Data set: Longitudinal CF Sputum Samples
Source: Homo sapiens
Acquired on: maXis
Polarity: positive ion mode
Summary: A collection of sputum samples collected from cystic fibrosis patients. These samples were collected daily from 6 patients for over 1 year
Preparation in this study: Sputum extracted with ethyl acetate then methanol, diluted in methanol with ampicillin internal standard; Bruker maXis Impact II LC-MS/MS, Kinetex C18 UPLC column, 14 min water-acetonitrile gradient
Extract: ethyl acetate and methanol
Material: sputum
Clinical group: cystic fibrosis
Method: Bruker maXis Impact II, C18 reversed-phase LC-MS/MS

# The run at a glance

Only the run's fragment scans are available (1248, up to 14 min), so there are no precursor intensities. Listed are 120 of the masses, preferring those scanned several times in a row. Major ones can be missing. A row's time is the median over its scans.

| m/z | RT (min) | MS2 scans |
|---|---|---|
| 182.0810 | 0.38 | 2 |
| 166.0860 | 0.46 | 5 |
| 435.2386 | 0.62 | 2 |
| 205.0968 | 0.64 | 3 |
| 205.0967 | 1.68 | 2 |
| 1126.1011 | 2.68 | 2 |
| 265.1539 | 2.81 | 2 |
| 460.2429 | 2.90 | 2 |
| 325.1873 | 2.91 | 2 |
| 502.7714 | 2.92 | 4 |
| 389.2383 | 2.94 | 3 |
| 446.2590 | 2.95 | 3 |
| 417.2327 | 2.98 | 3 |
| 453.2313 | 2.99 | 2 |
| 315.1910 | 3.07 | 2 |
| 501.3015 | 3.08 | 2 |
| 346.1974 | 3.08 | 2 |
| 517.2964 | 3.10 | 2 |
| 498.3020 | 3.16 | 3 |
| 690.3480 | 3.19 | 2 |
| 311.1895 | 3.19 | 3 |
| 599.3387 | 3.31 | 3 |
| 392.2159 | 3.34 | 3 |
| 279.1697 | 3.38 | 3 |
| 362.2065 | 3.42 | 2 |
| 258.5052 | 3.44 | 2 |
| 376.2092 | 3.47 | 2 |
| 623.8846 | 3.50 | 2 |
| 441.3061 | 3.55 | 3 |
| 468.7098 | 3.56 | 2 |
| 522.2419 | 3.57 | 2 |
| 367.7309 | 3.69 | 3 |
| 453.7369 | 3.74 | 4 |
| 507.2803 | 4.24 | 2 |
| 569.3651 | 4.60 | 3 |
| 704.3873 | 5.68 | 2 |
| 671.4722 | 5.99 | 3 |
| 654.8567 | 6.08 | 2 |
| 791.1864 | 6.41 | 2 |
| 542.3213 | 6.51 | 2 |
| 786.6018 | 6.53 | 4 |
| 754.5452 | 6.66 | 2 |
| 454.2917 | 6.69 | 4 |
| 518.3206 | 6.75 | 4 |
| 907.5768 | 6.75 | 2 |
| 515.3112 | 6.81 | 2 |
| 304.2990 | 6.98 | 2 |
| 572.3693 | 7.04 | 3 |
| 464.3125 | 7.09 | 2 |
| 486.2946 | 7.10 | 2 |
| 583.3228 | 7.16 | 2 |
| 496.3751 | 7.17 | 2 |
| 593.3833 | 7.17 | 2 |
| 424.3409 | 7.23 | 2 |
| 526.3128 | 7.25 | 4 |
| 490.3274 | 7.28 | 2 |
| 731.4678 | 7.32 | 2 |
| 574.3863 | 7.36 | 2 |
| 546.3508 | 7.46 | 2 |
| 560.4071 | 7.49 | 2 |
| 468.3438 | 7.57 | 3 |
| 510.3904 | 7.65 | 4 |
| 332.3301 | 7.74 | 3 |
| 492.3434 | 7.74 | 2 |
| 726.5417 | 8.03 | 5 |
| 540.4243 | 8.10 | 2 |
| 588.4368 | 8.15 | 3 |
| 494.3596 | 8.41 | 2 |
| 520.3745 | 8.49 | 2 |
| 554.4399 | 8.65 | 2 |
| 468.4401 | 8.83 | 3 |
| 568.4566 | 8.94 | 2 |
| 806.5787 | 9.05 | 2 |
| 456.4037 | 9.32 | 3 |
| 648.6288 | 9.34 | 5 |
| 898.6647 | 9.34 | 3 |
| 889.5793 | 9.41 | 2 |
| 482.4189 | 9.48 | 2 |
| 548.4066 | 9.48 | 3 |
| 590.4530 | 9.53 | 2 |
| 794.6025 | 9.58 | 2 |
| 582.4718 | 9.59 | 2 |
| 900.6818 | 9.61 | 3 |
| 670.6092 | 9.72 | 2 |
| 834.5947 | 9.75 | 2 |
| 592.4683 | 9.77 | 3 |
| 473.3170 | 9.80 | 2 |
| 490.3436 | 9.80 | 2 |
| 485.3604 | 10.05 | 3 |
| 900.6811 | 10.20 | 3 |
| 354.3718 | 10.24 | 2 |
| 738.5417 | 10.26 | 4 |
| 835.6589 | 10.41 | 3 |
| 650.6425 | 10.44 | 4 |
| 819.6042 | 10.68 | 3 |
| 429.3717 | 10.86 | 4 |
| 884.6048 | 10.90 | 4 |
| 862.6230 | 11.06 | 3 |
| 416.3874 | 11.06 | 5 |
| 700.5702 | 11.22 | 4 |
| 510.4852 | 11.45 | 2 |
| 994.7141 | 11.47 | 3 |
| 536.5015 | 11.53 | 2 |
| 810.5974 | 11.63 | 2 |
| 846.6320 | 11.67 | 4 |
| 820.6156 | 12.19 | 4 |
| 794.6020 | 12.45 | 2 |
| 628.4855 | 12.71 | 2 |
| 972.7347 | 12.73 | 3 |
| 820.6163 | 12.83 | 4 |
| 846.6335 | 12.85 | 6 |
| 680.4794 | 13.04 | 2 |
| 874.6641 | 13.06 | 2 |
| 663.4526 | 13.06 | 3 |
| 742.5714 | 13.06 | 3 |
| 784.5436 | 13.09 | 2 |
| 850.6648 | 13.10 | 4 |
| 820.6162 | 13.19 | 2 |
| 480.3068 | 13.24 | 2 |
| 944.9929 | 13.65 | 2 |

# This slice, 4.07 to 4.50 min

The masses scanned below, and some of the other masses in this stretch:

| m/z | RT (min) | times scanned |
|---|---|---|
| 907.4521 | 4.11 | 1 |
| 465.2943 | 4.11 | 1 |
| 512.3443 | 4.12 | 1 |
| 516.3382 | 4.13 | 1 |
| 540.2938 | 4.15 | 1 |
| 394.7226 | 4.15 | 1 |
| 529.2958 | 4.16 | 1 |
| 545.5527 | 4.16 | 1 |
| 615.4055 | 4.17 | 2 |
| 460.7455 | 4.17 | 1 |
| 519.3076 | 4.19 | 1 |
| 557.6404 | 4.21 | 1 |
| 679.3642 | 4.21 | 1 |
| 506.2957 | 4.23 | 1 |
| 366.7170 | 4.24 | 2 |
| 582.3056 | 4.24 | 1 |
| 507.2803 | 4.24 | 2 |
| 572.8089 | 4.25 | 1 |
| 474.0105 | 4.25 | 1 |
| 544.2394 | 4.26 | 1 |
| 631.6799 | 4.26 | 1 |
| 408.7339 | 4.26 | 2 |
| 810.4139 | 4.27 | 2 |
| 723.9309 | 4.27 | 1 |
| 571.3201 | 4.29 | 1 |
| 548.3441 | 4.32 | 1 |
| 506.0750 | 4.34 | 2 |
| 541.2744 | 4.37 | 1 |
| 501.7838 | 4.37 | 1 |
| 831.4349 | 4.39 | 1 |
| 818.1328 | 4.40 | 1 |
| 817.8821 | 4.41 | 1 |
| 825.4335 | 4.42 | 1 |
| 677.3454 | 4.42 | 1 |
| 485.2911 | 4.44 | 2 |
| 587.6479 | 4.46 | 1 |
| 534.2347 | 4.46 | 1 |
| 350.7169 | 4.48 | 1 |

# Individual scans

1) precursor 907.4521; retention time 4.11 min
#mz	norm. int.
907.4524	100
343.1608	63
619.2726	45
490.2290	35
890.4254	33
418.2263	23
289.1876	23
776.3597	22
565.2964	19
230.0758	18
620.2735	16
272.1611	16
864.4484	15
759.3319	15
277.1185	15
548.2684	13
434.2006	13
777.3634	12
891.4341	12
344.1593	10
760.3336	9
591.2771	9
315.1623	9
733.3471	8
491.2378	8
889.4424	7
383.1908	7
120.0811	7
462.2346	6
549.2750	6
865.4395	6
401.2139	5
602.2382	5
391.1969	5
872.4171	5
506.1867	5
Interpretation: Precursor loses NH3 to 890.4254, H2O to 889.4424, HNCO to 864.4484. Small ions: 120.0811 C8H10N+.

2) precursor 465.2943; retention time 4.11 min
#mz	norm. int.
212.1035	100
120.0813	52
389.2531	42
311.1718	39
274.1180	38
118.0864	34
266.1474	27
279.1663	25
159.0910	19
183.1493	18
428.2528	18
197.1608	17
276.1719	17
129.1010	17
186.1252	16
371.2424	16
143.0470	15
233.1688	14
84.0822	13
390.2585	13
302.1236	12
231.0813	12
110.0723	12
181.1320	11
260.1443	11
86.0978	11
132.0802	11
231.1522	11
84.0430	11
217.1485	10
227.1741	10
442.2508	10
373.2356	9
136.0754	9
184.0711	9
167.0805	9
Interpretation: Small ions: 159.0910 C10H11N2+, 136.0754 C8H10NO+, 132.0802 C9H10N+, 120.0813 C8H10N+, 118.0864 C5H12NO2+.

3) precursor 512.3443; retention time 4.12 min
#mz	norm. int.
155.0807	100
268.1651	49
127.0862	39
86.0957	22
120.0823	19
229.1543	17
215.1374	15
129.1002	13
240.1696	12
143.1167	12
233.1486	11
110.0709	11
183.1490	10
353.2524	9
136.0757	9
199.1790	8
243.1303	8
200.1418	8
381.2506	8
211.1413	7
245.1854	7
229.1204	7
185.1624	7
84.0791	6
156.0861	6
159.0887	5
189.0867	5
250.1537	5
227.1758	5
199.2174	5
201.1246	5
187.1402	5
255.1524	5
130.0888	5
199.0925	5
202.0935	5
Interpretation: Likely formula C25H45N5O6 ([M+H]+, ion C25H46N5O6+).
Annotated peaks:
- 268.1651 = C13H22N3O3+
- 250.1537 = C13H20N3O2+
- 245.1854 = C12H25N2O3+
- 243.1303 = C6H19N4O6+
- 240.1696 = C12H22N3O2+
- 233.1486 = C10H21N2O4+
- 229.1543 = C11H21N2O3+
- 227.1758 = C12H23N2O2+
- 202.0935 = C6H12N5O3+
- 199.2174 = C12H27N2+
- 199.0925 = C5H15N2O6+
- 189.0867 = C7H13N2O4+
- 183.1490 = C10H19N2O+
- 155.0807 = C7H11N2O2+
- 136.0757 = C8H10NO+
- 127.0862 = C6H11N2O+
- 110.0709 = C5H8N3+
- 86.0957 = C5H12N+

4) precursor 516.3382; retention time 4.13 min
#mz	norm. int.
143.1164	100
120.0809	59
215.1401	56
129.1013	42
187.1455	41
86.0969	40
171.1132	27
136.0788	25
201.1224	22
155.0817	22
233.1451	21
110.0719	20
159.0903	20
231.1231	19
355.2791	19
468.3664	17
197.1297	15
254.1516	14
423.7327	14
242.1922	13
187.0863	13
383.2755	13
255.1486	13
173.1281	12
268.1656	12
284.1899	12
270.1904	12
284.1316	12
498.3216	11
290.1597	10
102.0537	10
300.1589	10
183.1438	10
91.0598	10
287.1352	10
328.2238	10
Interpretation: Tentative composition C24H46N5O7+. This scan alone may not settle the call.
Annotated peaks:
- 383.2755 = C17H39N2O7+
- 290.1597 = C13H24NO6+
- 287.1352 = C11H19N4O5+
- 268.1656 = C13H22N3O3+
- 255.1486 = C16H19N2O+
- 201.1224 = C9H17N2O3+
- 187.0863 = C11H11N2O+
- 173.1281 = C8H17N2O2+
- 171.1132 = C8H15N2O2+
- 155.0817 = C7H11N2O2+
- 129.1013 = C6H13N2O+
- 120.0809 = C8H10N+
- 110.0719 = C5H8N3+
- 86.0969 = C5H12N+

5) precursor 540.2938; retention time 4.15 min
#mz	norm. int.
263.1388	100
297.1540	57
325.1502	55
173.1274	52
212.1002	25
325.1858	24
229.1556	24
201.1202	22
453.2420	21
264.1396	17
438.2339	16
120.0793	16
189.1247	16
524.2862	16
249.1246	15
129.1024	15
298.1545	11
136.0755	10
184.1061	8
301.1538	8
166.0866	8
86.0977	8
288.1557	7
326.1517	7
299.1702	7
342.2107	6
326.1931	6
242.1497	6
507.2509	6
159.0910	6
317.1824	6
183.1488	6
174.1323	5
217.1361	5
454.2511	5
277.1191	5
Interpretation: Small ions: 166.0866 C9H12NO2+, 159.0910 C10H11N2+, 136.0755 C8H10NO+, 129.1024 C6H13N2O+.

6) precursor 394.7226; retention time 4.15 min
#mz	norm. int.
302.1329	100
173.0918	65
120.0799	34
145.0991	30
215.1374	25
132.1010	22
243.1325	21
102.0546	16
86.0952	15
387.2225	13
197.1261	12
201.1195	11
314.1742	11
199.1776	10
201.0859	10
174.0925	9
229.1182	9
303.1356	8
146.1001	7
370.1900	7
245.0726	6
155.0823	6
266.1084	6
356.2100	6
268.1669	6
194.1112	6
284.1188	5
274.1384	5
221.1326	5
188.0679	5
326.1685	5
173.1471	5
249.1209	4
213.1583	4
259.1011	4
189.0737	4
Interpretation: Small ions: 173.0918 C7H13N2O3+, 120.0799 C8H10N+, 102.0546 C4H8NO2+.

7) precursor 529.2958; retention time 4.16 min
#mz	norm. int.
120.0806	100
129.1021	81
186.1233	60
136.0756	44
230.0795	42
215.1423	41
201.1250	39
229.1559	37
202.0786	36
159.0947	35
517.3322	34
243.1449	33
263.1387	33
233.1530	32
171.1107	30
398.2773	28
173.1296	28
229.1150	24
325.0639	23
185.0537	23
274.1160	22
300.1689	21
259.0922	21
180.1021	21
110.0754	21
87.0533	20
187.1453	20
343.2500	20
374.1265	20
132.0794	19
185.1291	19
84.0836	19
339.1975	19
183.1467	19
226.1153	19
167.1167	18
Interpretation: Small ions: 136.0756 C8H10NO+, 129.1021 C6H13N2O+, 120.0806 C8H10N+.

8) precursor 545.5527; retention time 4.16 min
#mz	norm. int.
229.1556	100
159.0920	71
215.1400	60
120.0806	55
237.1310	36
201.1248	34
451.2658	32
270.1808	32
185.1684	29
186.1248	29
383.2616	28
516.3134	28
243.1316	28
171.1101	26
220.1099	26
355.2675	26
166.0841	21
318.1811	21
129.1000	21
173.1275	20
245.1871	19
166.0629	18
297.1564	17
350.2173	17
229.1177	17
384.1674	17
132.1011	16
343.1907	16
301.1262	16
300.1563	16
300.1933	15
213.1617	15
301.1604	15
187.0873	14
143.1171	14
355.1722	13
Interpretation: Small ions: 159.0920 C10H11N2+, 120.0806 C8H10N+.

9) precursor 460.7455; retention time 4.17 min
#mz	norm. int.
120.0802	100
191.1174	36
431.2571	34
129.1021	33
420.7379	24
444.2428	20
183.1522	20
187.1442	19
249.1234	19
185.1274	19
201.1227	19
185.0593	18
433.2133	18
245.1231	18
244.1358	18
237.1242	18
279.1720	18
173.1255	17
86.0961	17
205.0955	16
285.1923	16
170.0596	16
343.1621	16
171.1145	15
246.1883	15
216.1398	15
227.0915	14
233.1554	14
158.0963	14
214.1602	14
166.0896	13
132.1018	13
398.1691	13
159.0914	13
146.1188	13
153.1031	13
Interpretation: Small ions: 159.0914 C10H11N2+, 158.0963 C11H12N+, 132.1018 C6H14NO2+, 129.1021 C6H13N2O+, 120.0802 C8H10N+, 86.0961 C5H12N+.

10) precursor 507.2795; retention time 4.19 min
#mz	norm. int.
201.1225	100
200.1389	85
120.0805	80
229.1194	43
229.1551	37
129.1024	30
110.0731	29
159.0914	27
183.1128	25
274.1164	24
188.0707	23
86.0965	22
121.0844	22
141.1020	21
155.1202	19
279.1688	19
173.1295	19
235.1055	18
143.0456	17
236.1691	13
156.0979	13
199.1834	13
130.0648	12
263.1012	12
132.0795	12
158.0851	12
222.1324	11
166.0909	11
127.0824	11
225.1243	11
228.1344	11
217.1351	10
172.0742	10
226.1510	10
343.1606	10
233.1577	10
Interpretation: Likely formula C25H38N4O7 ([M+H]+, ion C25H39N4O7+).
Annotated peaks:
- 343.1606 = C14H23N4O6+
- 279.1688 = C15H23N2O3+
- 274.1164 = C11H18N2O6+•
- 263.1012 = C13H15N2O4+
- 229.1551 = C11H21N2O3+
- 228.1344 = C10H18N3O3+
- 201.1225 = C9H17N2O3+
- 200.1389 = C9H18N3O2+
- 188.0707 = C11H10NO2+
- 183.1128 = C9H15N2O2+
- 172.0742 = C9H8N4+•
- 159.0914 = C10H11N2+
- 143.0456 = C5H7N2O3+
- 141.1020 = C7H13N2O+
- 130.0648 = C9H8N+
- 129.1024 = C6H13N2O+
- 120.0805 = C8H10N+
- 86.0965 = C5H12N+
Candidates for C25H38N4O7 [M+H]+, with the chance of each:
- CC(C)CC(NC(=O)C(NC(=O)C(N)CCC(=O)O)C(C)C)C(=O)NC(Cc1ccccc1)C(=O)O: 6%
- CC(C)CC(NC(=O)C(Cc1ccccc1)NC(=O)C(CC(C)C)NC(=O)C(N)CC(=O)O)C(=O)O (in silico): 5%
- CCC(C)C(NC(=O)C(Cc1ccccc1)NC(=O)C(CC(C)C)NC(=O)C(N)CC(=O)O)C(=O)O (in silico): 3%
- other: 86%

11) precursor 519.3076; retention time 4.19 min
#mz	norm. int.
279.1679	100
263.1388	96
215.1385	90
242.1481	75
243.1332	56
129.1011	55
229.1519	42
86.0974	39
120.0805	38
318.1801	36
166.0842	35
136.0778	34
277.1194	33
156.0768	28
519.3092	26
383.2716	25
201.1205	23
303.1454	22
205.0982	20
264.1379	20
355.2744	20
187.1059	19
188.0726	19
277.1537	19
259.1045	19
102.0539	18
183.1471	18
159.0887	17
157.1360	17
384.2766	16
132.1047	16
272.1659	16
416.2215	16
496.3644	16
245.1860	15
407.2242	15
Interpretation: Small ions: 156.0768 C6H10N3O2+, 120.0805 C8H10N+.

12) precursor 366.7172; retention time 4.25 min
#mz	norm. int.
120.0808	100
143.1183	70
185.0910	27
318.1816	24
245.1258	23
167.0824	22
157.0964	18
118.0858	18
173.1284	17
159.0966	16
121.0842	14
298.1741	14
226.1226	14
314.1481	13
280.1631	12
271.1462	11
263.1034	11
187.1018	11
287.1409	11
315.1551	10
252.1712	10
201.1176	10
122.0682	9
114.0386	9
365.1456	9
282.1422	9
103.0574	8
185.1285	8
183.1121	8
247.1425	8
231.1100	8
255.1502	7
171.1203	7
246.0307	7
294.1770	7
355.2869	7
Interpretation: Small ions: 143.1183 C7H15N2O+, 120.0808 C8H10N+, 118.0858 C5H12NO2+.

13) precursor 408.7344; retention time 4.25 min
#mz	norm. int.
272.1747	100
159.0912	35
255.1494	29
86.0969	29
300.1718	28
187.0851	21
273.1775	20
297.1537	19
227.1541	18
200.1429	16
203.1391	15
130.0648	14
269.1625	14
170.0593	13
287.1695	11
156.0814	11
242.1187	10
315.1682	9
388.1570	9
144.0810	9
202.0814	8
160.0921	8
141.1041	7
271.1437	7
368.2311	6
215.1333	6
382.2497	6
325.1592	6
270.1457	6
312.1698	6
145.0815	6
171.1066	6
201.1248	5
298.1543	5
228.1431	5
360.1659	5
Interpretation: Small ions: 159.0912 C10H11N2+, 144.0810 C10H10N+, 130.0648 C9H8N+, 86.0969 C5H12N+.

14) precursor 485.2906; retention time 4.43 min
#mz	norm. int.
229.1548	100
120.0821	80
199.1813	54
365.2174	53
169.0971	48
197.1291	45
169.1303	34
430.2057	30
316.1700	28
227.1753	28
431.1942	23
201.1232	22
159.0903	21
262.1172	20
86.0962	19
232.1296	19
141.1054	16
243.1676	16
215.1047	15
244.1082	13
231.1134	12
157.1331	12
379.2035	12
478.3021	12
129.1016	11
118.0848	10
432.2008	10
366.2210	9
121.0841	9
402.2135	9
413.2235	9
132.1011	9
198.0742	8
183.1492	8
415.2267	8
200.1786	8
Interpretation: Small ions: 169.0971 C8H13N2O2+, 86.0962 C5H12N+.

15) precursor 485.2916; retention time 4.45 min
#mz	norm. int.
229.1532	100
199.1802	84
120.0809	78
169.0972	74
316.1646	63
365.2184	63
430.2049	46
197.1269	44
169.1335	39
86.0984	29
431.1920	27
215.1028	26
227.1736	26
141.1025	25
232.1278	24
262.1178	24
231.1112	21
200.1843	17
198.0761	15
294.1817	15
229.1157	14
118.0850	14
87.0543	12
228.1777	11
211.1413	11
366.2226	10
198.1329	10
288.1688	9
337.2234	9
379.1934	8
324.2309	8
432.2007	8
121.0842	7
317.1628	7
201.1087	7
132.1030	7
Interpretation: Small ions: 169.1335 C9H17N2O+, 169.0972 C8H13N2O2+, 141.1025 C7H13N2O+, 120.0809 C8H10N+.

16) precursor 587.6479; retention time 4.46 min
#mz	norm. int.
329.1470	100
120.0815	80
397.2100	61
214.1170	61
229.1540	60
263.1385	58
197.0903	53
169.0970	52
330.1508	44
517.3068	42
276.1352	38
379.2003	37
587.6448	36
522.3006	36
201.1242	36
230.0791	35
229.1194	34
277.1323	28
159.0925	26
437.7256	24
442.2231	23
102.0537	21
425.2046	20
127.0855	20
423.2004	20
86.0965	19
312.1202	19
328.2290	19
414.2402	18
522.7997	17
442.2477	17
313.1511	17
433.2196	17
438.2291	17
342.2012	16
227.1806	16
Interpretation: Small ions: 169.0970 C8H13N2O2+, 86.0965 C5H12N+.

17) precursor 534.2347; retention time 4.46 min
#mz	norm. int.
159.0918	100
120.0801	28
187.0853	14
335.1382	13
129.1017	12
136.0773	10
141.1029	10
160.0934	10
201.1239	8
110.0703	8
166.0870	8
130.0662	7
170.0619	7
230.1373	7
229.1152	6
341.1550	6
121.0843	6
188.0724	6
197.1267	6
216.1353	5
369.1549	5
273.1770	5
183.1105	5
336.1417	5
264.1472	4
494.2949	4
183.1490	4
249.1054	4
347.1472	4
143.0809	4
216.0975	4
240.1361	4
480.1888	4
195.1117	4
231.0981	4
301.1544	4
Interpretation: Tentative composition C28H32N5O6+.
Annotated peaks:
- 369.1549 = C19H21N4O4+
- 335.1382 = C20H19N2O3+
- 201.1239 = C9H17N2O3+
- 187.0853 = C9H9N5+•
- 183.1490 = C10H19N2O+
- 166.0870 = C9H12NO2+
- 159.0918 = C10H11N2+
- 141.1029 = C7H13N2O+
- 129.1017 = C6H13N2O+
- 120.0801 = C8H10N+
- 110.0703 = C5H8N3+

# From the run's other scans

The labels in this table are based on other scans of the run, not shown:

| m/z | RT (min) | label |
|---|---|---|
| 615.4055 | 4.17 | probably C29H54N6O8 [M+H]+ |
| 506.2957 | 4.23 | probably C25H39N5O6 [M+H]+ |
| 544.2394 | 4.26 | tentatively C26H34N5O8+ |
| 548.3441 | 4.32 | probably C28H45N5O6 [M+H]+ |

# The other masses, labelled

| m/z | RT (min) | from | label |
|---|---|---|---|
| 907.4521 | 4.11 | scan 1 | unlabelled |
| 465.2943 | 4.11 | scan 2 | unlabelled |
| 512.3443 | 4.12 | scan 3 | probably C25H45N5O6 [M+H]+ |
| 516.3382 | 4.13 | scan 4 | tentatively C24H46N5O7+ |
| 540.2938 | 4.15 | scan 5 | unlabelled |
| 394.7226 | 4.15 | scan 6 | unlabelled |
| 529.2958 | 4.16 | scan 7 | unlabelled |
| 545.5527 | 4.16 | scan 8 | unlabelled |
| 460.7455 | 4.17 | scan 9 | unlabelled |
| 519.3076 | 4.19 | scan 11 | unlabelled |
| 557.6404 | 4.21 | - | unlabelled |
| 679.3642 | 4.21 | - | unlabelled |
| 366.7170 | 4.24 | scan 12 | unlabelled |
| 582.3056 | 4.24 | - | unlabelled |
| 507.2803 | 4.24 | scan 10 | probably C25H38N4O7 [M+H]+ |
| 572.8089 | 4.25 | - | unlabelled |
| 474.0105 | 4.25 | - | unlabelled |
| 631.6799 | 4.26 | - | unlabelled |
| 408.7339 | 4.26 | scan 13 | unlabelled |
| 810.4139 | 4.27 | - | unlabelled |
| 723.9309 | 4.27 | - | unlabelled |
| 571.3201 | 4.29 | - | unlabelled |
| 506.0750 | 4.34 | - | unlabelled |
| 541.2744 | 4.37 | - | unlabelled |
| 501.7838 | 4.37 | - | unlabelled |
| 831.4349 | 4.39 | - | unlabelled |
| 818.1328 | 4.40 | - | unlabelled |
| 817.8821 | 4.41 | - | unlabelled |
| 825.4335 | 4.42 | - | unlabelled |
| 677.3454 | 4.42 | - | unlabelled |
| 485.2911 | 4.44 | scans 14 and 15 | unlabelled |
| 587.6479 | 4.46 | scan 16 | unlabelled |
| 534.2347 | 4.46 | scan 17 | tentatively C28H32N5O6+ |
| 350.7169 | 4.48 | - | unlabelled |